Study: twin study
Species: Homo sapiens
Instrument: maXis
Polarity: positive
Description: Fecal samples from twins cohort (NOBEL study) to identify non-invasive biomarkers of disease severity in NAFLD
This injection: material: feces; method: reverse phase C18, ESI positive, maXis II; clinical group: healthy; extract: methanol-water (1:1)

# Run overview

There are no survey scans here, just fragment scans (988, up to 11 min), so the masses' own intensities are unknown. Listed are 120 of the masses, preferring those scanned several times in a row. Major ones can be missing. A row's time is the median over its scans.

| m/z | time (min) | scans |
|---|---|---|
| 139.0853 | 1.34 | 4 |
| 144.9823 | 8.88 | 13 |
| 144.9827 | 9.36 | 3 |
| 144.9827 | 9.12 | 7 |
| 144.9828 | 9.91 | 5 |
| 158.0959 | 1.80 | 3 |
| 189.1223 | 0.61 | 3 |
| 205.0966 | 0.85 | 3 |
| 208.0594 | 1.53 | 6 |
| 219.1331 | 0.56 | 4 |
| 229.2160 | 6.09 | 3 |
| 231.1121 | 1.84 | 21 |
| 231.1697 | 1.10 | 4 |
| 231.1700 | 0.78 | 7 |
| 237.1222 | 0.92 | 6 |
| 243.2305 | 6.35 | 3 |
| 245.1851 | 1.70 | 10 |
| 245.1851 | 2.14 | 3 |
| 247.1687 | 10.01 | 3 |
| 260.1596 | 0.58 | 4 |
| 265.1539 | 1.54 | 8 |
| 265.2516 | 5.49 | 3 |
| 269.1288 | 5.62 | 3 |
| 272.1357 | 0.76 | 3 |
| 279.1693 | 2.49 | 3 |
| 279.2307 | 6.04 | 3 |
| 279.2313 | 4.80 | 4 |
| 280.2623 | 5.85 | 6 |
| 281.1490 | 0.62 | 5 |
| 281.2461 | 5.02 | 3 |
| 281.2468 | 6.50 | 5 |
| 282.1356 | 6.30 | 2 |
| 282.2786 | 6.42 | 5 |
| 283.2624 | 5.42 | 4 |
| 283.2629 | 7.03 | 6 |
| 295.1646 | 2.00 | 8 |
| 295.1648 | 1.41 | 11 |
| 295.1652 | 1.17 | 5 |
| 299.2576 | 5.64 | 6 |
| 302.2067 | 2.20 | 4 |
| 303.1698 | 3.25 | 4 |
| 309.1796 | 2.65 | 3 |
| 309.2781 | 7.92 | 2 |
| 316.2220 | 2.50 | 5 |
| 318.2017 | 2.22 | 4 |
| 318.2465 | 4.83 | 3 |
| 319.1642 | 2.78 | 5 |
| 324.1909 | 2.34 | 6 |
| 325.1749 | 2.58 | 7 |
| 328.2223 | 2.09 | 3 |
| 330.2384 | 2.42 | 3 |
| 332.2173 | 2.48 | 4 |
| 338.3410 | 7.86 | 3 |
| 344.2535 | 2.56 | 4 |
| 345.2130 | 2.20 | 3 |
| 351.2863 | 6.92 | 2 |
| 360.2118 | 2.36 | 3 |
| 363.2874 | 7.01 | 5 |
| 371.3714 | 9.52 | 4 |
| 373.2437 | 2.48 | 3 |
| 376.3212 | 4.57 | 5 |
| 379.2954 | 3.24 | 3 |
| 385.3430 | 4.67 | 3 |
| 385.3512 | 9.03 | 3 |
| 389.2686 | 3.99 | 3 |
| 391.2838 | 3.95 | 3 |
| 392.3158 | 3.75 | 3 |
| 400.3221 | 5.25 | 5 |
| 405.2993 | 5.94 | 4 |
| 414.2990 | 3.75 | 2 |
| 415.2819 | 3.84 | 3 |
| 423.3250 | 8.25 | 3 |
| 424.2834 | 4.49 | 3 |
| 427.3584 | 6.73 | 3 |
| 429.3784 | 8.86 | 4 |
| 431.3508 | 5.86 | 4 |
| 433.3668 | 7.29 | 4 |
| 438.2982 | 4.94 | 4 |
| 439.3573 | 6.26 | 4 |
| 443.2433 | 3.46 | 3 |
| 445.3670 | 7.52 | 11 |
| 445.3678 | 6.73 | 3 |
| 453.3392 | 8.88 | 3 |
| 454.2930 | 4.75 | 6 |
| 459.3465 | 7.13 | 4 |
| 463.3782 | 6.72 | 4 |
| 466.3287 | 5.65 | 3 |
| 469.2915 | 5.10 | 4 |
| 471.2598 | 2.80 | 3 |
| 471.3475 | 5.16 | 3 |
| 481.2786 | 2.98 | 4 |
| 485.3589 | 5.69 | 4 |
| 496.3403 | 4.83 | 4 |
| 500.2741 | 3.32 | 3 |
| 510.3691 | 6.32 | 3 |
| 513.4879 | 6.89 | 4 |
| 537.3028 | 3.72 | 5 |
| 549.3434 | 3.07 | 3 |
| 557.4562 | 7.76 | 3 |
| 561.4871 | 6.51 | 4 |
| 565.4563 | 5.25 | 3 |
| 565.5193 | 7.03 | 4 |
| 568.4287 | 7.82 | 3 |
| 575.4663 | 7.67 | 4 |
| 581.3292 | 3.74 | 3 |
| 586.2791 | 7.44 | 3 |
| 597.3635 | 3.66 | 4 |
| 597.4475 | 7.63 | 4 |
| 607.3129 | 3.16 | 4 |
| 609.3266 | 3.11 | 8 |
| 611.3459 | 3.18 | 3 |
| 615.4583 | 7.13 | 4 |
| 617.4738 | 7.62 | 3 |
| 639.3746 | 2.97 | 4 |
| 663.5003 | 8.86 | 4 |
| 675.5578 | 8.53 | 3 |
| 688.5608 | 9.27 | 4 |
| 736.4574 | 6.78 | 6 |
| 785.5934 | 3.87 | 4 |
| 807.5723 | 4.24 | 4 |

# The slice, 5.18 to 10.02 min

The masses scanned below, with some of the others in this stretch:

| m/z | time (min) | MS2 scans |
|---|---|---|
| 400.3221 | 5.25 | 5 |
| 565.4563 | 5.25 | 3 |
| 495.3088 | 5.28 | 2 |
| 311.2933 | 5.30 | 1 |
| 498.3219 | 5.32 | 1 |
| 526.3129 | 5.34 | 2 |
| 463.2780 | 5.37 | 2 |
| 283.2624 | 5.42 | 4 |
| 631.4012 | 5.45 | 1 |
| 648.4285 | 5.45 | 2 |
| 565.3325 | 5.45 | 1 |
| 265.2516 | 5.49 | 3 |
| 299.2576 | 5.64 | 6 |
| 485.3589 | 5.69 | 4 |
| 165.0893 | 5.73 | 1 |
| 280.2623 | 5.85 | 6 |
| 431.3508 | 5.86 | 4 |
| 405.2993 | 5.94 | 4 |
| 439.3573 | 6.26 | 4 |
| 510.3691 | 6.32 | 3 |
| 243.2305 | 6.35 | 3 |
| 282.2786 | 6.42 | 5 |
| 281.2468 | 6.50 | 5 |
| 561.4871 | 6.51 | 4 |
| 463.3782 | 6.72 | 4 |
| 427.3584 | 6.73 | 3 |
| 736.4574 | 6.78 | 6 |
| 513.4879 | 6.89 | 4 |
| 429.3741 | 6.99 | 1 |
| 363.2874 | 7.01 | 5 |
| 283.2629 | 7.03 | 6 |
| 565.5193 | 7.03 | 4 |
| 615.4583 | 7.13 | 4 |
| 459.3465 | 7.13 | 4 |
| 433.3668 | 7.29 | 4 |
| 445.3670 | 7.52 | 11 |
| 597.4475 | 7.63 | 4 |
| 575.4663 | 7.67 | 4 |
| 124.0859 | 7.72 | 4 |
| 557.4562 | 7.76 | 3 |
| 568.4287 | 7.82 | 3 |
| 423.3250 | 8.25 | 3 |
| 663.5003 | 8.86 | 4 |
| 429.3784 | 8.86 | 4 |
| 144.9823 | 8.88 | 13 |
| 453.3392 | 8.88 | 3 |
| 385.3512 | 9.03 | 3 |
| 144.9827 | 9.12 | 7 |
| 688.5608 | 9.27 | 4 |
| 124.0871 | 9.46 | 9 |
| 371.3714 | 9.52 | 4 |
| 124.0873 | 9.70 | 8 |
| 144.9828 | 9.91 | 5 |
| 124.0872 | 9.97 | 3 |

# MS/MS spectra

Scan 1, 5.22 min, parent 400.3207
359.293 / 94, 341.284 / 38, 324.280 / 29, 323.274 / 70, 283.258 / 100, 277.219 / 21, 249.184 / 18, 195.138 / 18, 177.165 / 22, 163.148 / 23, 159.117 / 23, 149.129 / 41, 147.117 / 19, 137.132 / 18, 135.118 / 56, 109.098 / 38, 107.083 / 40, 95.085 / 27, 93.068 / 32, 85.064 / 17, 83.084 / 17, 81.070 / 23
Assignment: The ion is C26H42NO2+. This scan alone may not settle the call.

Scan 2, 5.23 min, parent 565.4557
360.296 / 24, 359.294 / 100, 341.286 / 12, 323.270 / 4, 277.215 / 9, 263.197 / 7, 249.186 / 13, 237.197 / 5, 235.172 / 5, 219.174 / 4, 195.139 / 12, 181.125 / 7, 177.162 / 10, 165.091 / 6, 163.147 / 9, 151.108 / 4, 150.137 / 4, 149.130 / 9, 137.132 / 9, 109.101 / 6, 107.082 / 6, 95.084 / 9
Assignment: Fragments with one fitting formula: 163.147 C12H19+, 137.132 C10H17+, 109.101 C8H13+. Formula: undetermined. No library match.

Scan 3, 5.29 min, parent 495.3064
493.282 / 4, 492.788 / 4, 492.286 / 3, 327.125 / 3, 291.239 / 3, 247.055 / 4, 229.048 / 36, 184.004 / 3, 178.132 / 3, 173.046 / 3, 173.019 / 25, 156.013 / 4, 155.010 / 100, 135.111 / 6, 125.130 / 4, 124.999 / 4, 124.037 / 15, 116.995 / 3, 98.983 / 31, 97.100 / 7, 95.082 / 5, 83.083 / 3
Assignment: Likely the lipid LPG O-18:2 (C24H47O8P, [M+H]+).
Annotated peaks:
- 97.100 = C7H13+
- 98.983 = H4O4P+
- 155.010 = C3H8O5P+
- 173.019 = C3H10O6P+
- 247.055 = C6H16O8P+

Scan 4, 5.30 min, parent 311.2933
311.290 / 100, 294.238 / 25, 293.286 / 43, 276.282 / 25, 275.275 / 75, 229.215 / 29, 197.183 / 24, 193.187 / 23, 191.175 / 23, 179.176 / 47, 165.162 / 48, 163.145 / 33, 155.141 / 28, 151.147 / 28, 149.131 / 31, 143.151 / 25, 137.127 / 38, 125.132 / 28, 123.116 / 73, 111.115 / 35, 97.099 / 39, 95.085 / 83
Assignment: The ion is C20H39O2+.

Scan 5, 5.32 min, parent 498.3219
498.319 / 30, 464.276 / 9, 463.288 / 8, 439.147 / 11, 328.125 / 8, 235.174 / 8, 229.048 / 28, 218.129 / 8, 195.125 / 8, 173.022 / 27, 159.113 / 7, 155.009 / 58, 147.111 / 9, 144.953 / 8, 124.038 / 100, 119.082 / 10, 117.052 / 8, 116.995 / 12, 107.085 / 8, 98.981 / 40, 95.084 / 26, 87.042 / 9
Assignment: Ion C30H44NO5+, likely [M+H]+ of C30H43NO5; structure open. This scan alone may not settle the call.
Annotated peaks:
- 87.042 = C4H7O2+
- 95.084 = C7H11+
- 107.085 = C8H11+
- 124.038 = C6H6NO2+
- 229.048 = C13H9O4+
- 464.276 = C29H38NO4+
- 498.319 = C30H44NO5+ (precursor)
Ranked candidates for C30H43NO5 [M+H]+:
- CC(CCC(=O)O)C1CCC2C3C(O)CC4CC(OC(=O)c5ccncc5)CCC4(C)C3CCC12C (in silico) (6%)
- CC(CCC(=O)O)C1CCC2C3C(O)CC4CC(OC(=O)c5cccnc5)CCC4(C)C3CCC12C (in silico) (4%)
- not listed (90%)

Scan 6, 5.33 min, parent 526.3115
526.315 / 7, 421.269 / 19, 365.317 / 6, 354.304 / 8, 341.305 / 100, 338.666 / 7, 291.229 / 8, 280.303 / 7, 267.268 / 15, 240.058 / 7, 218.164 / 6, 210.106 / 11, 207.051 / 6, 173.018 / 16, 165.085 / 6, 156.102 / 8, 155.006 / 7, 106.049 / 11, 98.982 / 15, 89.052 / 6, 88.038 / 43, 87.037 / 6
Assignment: A weak lead: LPS 18:0, C24H48NO9P, [M+H]+.
Annotated peaks:
- 88.038 = C3H6NO2+
- 106.049 = C3H8NO3+
- 173.018 = C3H10O6P+
- 267.268 = C18H35O+
- 341.305 = C21H41O3+
- 365.317 = C20H46O3P+
- 421.269 = C21H42O6P+
- 526.315 = C24H49NO9P+ (precursor)

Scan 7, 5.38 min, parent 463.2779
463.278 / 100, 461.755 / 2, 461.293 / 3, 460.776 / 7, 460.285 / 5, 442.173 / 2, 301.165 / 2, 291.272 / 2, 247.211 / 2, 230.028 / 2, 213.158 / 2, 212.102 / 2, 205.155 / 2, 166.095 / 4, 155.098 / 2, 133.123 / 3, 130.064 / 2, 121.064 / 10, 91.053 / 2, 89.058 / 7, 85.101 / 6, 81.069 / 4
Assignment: Fragments with one fitting formula: 130.064 C9H8N+, 89.058 C4H9O2+, 85.101 C6H13+, 81.069 C6H9+. Formula: undetermined. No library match.

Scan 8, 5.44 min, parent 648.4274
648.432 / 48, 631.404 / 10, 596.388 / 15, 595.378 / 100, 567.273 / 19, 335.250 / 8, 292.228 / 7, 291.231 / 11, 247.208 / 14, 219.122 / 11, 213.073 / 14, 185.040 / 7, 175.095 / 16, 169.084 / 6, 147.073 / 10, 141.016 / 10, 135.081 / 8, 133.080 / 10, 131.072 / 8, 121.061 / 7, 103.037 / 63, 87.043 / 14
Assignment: Tentative composition C33H62NO11+. Another ion of the same compound would help confirm this.
Annotated peaks:
- 87.043 = C4H7O2+
- 103.037 = C4H7O3+
- 135.081 = C9H11O+
- 141.016 = C6H5O4+
- 169.084 = C9H13O3+
- 175.095 = C8H15O4+
- 213.073 = C10H13O5+
- 219.122 = C10H19O5+
- 291.231 = C19H31O2+
- 595.378 = C33H55O9+ (2 H2O + NH3 lost)
- 631.404 = C33H59O11+ (NH3 lost)
- 648.432 = C33H62NO11+ (precursor)

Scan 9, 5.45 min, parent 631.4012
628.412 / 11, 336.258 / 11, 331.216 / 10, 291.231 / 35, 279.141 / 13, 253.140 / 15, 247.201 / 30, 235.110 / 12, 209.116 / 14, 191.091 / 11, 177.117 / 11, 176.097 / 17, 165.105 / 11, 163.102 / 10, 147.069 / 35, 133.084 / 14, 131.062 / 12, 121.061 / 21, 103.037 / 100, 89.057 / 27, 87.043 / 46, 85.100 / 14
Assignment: Tentative composition C33H59O11+.
Annotated peaks:
- 85.100 = C6H13+
- 87.043 = C4H7O2+
- 103.037 = C4H7O3+
- 133.084 = C6H13O3+
- 191.091 = C8H15O5+
- 209.116 = C12H17O3+
- 235.110 = C17H15O+
- 253.140 = C14H21O4+
- 279.141 = C12H23O7+
- 291.231 = C19H31O2+

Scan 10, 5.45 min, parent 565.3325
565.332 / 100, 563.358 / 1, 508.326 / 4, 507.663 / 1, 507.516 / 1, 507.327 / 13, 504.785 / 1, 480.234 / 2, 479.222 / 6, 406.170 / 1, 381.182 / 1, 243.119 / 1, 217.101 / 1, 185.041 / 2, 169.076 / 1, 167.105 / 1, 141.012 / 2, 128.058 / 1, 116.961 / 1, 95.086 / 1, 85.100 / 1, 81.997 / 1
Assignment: Fragments with one fitting formula: 95.086 C7H11+, 85.100 C6H13+. Formula: undetermined. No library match.

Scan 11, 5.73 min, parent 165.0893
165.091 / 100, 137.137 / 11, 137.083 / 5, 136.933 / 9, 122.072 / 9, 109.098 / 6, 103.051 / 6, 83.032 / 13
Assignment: Tentative composition C10H13O2+. Possibly formed in the source.

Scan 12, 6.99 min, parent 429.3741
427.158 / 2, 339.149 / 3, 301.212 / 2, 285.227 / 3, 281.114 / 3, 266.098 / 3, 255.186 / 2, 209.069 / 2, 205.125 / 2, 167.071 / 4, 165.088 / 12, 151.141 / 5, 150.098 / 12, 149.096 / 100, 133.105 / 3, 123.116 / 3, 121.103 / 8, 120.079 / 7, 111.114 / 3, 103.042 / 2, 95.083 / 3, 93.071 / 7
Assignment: Fragments with one fitting formula: 149.096 C10H13O+. Formula candidates: C29H49O2+ 0.10. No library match.

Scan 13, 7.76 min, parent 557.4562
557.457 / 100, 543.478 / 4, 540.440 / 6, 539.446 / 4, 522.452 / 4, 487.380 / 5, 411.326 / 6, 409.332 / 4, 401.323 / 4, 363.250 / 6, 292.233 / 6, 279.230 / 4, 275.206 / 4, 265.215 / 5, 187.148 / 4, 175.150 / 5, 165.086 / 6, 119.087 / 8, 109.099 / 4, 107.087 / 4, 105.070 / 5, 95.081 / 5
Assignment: Tentative composition C36H61O4+. This scan alone may not settle the call.

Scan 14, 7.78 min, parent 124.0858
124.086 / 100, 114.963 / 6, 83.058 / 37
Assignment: The ion is C6H10N3+. This scan alone may not settle the call.

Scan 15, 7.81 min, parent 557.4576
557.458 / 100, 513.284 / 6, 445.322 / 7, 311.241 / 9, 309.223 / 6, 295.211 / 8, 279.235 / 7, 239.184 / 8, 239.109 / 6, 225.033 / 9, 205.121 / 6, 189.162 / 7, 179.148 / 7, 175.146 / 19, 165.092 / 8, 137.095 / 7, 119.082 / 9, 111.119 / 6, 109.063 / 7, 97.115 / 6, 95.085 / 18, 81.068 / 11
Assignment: Tentative composition C36H61O4+. This scan alone may not settle the call.

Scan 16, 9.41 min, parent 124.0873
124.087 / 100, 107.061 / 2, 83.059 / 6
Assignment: The ion is C6H10N3+.
Annotated peaks:
- 83.059 = C4H7N2+ (C2H3N lost)
- 107.061 = C6H7N2+ (NH3 lost)
- 124.087 = C6H10N3+ (precursor)

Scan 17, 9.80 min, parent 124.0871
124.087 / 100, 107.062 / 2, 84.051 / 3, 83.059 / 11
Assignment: The ion is C6H10N3+.
Annotated peaks:
- 83.059 = C4H7N2+ (C2H3N lost)
- 124.087 = C6H10N3+ (precursor)

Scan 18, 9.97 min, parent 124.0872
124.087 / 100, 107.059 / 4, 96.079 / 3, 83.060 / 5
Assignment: The ion is C6H10N3+.
Annotated peaks:
- 83.060 = C4H7N2+ (C2H3N lost)
- 107.059 = C6H7N2+ (NH3 lost)
- 124.087 = C6H10N3+ (precursor)

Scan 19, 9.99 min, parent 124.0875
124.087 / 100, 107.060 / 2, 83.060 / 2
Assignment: The ion is C6H10N3+.
Annotated peaks:
- 83.060 = C4H7N2+ (C2H3N lost)
- 107.060 = C6H7N2+ (NH3 lost)
- 124.087 = C6H10N3+ (precursor)

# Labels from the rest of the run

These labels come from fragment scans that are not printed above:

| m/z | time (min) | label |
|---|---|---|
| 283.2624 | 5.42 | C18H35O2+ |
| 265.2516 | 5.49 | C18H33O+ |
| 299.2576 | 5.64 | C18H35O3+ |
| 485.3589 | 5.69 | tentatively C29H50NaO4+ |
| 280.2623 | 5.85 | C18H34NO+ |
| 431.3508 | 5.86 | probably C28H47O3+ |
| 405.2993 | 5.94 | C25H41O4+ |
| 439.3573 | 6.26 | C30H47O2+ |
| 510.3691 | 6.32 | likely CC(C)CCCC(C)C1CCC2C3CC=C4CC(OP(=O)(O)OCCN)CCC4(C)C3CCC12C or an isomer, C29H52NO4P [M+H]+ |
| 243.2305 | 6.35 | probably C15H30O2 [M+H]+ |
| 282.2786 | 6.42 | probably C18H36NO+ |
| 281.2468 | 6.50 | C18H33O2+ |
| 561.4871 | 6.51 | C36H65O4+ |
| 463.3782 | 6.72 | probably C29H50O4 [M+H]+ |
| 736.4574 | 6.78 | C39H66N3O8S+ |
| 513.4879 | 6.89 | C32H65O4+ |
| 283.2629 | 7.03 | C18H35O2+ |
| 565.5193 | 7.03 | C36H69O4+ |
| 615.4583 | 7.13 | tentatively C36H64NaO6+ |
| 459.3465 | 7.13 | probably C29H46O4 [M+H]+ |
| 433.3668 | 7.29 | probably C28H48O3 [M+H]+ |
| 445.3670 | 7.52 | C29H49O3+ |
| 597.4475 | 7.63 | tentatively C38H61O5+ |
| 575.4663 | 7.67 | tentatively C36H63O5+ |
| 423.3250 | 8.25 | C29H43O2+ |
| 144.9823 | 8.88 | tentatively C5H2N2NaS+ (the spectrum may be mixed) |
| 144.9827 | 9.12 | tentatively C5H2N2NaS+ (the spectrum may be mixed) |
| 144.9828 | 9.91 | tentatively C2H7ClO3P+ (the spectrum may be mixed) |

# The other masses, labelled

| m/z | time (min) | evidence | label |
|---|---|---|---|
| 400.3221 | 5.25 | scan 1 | probably C26H42NO2+ |
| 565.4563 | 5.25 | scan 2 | unknown |
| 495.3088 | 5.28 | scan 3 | likely LPG O-18:2, C24H47O8P [M+H]+ |
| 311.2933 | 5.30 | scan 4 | probably C20H39O2+ |
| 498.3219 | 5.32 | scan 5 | probably C30H43NO5 [M+H]+ |
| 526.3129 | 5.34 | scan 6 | tentatively LPS 18:0, C24H48NO9P [M+H]+ |
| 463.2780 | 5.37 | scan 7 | unknown |
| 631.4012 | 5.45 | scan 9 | tentatively C33H59O11+ |
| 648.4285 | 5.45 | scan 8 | tentatively C33H62NO11+ |
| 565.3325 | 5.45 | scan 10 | unknown |
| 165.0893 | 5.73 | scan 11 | tentatively C10H13O2+ |
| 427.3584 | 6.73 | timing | probably [M+H-2H2O]+ of the molecule that gives 463.3782 (C29H50O4) |
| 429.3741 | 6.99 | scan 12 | unknown |
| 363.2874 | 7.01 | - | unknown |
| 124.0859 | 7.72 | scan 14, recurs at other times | probably C6H10N3+ (perhaps background, or a peak's tail) |
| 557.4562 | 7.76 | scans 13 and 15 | tentatively C36H61O4+ |
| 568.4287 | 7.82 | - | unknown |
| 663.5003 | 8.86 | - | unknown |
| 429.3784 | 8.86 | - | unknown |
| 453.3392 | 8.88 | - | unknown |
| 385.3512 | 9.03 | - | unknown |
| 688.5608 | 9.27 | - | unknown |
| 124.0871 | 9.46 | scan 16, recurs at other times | C6H10N3+ (perhaps background, or a peak's tail) |
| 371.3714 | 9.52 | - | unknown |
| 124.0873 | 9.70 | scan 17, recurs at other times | C6H10N3+ (perhaps background, or a peak's tail) |
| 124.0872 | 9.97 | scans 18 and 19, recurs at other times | C6H10N3+ (perhaps background, or a peak's tail) |

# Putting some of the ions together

- At 6.72 min, 2 masses probably come from one molecule, C29H50O4: 463.3782 [M+H]+ and 427.3584 [M+H-2H2O]+.